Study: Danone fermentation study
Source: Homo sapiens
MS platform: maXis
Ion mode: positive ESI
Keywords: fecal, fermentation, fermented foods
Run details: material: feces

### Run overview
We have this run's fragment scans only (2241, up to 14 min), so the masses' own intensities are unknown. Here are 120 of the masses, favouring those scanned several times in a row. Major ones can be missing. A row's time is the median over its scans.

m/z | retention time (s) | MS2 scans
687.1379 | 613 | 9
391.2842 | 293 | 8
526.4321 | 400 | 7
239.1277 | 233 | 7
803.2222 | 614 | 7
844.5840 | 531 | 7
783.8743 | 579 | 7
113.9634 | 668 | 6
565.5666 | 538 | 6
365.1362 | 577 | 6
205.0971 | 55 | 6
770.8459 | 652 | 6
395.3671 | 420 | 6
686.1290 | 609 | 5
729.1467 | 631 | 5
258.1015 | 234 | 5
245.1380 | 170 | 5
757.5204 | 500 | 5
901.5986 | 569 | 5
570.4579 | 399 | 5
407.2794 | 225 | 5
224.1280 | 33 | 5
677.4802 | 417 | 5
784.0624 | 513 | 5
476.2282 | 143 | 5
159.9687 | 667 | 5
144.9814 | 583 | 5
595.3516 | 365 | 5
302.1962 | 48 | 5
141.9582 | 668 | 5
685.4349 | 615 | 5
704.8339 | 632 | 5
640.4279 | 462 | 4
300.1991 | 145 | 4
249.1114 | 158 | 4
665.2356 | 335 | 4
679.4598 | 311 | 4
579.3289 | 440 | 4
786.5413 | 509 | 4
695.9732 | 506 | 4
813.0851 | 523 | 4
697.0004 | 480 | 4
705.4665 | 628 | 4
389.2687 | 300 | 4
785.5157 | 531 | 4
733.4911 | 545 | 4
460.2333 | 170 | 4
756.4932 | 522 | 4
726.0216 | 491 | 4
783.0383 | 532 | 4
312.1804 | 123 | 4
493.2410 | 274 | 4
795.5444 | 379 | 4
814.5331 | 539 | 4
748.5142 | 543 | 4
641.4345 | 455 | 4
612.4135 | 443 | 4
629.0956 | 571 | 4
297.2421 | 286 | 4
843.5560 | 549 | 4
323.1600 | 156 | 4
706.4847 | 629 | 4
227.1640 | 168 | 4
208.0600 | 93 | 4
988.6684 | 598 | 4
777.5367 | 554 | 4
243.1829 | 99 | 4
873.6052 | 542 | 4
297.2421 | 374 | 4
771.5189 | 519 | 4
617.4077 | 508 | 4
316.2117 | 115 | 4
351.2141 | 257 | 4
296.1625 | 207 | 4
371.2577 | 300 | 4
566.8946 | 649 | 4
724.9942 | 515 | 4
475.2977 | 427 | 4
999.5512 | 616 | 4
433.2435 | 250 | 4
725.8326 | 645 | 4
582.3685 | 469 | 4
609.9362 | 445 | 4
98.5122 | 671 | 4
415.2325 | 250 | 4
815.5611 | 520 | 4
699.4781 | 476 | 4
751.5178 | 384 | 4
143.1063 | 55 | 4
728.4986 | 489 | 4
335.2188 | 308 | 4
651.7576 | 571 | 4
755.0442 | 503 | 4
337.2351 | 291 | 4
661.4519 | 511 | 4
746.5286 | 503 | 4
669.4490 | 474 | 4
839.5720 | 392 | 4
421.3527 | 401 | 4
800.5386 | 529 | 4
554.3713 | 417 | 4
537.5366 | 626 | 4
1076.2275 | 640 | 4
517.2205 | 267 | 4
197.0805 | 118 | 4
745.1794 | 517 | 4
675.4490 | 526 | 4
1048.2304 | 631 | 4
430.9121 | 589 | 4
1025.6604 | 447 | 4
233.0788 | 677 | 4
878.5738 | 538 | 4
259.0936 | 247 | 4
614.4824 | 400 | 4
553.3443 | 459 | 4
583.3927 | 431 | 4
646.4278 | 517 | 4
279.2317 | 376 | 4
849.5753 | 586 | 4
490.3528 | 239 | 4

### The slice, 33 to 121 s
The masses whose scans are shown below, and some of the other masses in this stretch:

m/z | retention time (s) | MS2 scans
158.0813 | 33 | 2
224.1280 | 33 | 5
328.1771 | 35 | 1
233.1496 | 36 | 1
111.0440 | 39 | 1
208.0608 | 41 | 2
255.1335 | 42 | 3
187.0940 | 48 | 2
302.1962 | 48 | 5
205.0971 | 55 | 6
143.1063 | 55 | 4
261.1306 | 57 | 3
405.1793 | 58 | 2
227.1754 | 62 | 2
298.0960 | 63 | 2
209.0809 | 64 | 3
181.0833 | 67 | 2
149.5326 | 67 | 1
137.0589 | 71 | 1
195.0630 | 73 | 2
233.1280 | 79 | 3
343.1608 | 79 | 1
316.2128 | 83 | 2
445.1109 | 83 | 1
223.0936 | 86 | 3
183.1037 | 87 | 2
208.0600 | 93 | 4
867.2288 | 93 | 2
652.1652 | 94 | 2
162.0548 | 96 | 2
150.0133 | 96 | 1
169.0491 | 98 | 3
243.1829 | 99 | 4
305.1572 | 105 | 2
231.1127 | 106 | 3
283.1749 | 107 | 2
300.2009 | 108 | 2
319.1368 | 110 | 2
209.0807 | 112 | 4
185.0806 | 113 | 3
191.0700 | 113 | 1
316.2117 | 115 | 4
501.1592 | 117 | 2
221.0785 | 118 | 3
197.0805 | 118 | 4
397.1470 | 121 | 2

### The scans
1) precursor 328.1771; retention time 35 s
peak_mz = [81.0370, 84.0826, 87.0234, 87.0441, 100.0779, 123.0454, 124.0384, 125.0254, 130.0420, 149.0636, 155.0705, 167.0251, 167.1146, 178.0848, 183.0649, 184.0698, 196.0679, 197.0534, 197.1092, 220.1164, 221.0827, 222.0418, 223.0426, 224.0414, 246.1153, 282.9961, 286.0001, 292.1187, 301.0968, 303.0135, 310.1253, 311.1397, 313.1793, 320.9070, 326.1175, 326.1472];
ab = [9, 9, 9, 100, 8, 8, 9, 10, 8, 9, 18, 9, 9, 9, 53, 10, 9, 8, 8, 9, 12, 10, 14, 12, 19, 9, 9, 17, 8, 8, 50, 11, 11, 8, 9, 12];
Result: By mass alone: 155.0705 C8H11O3+, 87.0441 C4H7O2+.

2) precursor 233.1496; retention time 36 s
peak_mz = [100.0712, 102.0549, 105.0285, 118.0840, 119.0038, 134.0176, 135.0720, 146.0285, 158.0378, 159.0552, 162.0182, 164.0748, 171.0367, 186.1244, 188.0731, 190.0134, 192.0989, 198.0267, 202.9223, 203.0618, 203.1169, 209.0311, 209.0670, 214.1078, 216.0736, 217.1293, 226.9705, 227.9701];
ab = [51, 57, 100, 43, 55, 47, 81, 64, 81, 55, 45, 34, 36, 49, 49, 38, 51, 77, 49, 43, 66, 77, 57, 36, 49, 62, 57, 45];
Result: Ion formula probably C10H21N2O4+. A better scan would help confirm this.

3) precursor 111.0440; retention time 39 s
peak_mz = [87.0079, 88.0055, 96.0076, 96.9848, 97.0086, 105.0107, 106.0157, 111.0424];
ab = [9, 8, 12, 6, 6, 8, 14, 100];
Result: Ion formula probably C6H7O2+. A better scan would help confirm this.

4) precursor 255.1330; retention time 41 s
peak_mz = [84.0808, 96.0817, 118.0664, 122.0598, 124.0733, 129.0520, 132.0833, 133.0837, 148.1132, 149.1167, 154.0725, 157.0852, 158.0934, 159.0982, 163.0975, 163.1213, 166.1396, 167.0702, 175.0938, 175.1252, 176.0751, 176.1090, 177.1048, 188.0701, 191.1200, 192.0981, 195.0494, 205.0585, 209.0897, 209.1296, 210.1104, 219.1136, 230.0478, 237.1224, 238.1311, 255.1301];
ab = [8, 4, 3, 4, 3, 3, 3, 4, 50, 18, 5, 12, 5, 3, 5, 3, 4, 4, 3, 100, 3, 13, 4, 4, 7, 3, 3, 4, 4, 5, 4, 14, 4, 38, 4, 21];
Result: Ion formula C12H19N2O4+; adduct and structure open. A better scan would help confirm this.

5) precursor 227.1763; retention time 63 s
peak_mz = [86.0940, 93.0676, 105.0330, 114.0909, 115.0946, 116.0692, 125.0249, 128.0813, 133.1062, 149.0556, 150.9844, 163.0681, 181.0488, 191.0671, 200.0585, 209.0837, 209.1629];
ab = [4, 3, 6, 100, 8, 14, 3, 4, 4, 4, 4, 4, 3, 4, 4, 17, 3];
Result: Ion formula probably C12H23N2O2+. A better scan would help confirm this. Confidence 0.88.

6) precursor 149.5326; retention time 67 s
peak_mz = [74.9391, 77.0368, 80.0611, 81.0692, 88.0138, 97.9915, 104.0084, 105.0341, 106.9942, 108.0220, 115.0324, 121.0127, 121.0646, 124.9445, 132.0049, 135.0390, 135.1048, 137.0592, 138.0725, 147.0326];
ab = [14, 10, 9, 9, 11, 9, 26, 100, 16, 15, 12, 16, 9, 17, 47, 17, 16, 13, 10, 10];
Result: Unassigned.

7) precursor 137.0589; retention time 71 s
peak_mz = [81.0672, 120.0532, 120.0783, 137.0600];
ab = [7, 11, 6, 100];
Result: Ion formula C8H9O2+; adduct and structure open. Possibly formed in the source.

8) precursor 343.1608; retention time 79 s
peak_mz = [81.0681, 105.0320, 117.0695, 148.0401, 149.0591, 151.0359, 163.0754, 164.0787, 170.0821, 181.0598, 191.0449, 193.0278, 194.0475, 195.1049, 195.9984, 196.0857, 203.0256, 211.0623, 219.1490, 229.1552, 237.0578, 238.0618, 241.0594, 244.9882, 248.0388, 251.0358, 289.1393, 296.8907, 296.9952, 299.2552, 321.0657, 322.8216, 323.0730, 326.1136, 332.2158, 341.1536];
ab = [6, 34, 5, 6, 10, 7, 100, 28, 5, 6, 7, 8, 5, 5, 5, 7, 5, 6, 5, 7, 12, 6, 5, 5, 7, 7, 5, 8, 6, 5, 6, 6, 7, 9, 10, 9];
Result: Tentative formulas, best first: C14H23N4O6+, score 0.08.

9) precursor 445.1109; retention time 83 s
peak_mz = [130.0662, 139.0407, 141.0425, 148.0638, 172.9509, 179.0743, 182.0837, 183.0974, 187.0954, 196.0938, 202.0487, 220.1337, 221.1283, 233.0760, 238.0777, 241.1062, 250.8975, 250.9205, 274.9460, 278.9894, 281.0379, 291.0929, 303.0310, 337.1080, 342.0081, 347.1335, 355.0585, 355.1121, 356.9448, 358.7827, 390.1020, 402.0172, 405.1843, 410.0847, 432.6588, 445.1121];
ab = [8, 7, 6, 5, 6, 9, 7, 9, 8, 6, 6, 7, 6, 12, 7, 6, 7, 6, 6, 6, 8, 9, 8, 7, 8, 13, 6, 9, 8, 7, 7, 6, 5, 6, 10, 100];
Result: Ion formula C20H22NaO10+; adduct and structure open. This ion alone may not settle the call.

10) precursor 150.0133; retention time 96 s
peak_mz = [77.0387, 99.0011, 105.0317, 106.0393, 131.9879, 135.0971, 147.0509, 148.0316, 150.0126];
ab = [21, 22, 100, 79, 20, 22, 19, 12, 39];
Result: By mass alone: 77.0387 C6H5+.

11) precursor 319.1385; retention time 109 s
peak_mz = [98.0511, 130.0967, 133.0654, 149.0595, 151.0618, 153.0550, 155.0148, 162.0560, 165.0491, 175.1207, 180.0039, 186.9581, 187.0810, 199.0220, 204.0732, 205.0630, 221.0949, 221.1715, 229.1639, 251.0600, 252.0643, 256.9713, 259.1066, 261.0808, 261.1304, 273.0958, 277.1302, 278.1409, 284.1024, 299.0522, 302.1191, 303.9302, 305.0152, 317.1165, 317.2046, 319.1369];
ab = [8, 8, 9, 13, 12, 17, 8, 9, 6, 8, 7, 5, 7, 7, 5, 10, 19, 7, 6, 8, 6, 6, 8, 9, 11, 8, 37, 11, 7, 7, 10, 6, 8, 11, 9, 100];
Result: Mass differences fit C2H6O to 273.0958. By mass alone: 153.0550 C8H9O3+, 130.0967 C5H12N3O+.

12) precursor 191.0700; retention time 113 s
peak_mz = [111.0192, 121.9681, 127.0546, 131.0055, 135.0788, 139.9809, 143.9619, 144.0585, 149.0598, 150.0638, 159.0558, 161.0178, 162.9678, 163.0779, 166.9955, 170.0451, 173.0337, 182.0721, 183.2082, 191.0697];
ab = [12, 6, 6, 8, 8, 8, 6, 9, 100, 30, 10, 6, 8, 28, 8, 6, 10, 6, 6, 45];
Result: Ion formula probably C11H11O3+. Confidence 0.79.
Structure candidates for C11H10O3 [M+H]+, most likely first:
- 2H-chromen-5-yl acetate, CC(=O)Oc1cccc2c1C=CCO2, p=0.11
- 4H-chromen-5-yl acetate, CC(=O)Oc1cccc2c1CC=CO2, p=0.06
- none of these, p=0.83

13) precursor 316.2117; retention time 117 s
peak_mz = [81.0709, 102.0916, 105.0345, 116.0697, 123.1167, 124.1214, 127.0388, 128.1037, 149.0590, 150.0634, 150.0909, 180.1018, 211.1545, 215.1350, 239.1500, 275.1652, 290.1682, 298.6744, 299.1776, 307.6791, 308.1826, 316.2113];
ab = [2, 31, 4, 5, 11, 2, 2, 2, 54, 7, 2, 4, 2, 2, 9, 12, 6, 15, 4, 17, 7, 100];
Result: Likely formula C16H29NO5 ([M+H]+, ion C16H30NO5+). A better scan would help confirm this. Confidence 0.83.
Structure candidates for C16H29NO5 [M+H]+, most likely first:
- COC(=O)CCC(=O)OCCN1C(C)(C)CC(O)CC1(C)C, p=0.17
- COC(=O)CCC(=O)OC1CC(C)(C)N(CCO)C(C)(C)C1 (in silico), p=0.04
- none of these, p=0.79

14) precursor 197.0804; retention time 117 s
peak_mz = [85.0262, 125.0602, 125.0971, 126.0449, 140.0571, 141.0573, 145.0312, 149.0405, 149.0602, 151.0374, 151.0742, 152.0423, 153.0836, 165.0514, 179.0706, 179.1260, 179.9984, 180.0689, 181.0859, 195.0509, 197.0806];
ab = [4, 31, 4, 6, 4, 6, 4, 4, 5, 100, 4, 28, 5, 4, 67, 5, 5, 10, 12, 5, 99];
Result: Ion formula C10H13O4+; adduct and structure open. A better scan would help confirm this.

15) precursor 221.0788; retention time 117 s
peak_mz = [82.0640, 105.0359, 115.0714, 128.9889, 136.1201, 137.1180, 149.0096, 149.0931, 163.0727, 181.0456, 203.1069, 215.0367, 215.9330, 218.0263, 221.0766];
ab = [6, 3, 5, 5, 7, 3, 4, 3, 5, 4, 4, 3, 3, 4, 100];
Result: Ion formula probably C10H14NaO4+. A better scan would help confirm this.

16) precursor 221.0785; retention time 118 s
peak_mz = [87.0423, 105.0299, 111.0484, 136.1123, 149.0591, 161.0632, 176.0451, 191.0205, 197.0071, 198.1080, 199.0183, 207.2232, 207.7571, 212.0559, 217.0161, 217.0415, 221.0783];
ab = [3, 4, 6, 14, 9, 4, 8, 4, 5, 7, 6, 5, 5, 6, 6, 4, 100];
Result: Ion formula probably C10H14NaO4+. A better scan would help confirm this.

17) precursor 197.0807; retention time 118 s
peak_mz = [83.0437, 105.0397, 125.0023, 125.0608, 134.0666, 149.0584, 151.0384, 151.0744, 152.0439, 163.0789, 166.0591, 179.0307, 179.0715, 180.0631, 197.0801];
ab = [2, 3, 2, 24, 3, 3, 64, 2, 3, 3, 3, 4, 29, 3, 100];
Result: Likely formula C10H12O4 ([M+H]+, ion C10H13O4+). A better scan would help confirm this. Confidence 0.91.
Structure candidates for C10H12O4 [M+H]+, most likely first:
- beta-Hydroxypropiovanillone, COc1cc(C(=O)CCO)ccc1O, p=0.31
- Ethyl vanillate, CCOC(=O)c1ccc(O)c(OC)c1, p=0.07
- 2,4'-dihydroxy-3'-methoxypropiophenone, COc1cc(C(=O)C(C)O)ccc1O, p=0.03
- none of these, p=0.59

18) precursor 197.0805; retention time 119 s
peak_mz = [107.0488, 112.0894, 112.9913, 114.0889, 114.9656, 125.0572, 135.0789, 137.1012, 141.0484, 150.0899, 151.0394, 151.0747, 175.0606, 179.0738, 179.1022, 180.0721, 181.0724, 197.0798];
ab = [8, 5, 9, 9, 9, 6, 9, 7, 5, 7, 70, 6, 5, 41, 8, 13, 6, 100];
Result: Likely formula C10H12O4 ([M+H]+, ion C10H13O4+).

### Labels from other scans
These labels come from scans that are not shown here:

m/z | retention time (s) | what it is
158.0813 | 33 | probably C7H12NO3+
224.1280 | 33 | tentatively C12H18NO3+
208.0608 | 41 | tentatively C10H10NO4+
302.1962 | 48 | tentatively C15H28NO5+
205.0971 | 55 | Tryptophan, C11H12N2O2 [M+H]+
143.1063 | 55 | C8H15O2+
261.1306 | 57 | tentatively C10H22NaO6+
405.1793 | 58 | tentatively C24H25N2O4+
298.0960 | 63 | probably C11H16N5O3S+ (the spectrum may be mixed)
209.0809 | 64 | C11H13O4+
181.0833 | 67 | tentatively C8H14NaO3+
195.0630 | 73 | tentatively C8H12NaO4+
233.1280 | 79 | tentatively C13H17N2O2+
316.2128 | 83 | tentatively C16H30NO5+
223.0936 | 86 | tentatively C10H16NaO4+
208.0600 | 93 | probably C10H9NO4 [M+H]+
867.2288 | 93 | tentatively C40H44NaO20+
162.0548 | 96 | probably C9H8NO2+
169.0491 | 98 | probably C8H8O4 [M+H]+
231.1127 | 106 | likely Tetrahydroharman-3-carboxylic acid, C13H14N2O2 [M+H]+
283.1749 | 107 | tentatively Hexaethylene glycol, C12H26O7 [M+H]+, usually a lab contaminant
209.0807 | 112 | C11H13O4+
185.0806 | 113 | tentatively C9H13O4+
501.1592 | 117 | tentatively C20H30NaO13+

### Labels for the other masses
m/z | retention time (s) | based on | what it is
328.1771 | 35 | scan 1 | not assigned
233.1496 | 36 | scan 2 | tentatively C10H21N2O4+
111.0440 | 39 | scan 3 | tentatively C6H7O2+
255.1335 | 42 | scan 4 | probably C12H19N2O4+
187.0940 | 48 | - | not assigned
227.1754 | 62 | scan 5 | tentatively C12H23N2O2+
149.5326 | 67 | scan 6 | not assigned
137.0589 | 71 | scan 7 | probably C8H9O2+
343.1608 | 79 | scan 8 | not assigned
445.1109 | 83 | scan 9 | probably C20H22NaO10+
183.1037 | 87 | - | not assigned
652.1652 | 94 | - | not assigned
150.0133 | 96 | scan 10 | not assigned
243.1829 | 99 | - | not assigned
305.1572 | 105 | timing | probably [M+Na]+ of the molecule that gives 283.1749 (tentatively Hexaethylene glycol), usually a lab contaminant
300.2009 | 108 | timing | probably [M+NH4]+ of the molecule that gives 283.1749 (tentatively Hexaethylene glycol), usually a lab contaminant
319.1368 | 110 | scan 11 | not assigned
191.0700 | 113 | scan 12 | tentatively C11H11O3+
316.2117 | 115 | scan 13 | probably C16H29NO5 [M+H]+
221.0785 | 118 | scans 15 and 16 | tentatively C10H14NaO4+
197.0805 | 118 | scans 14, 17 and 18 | probably C10H12O4 [M+H]+
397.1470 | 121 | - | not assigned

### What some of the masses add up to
- At 107 s, 3 masses probably come from one molecule, tentatively Hexaethylene glycol (C12H26O7), usually a lab contaminant: 283.1749 [M+H]+, 305.1572 [M+Na]+ and 300.2009 [M+NH4]+.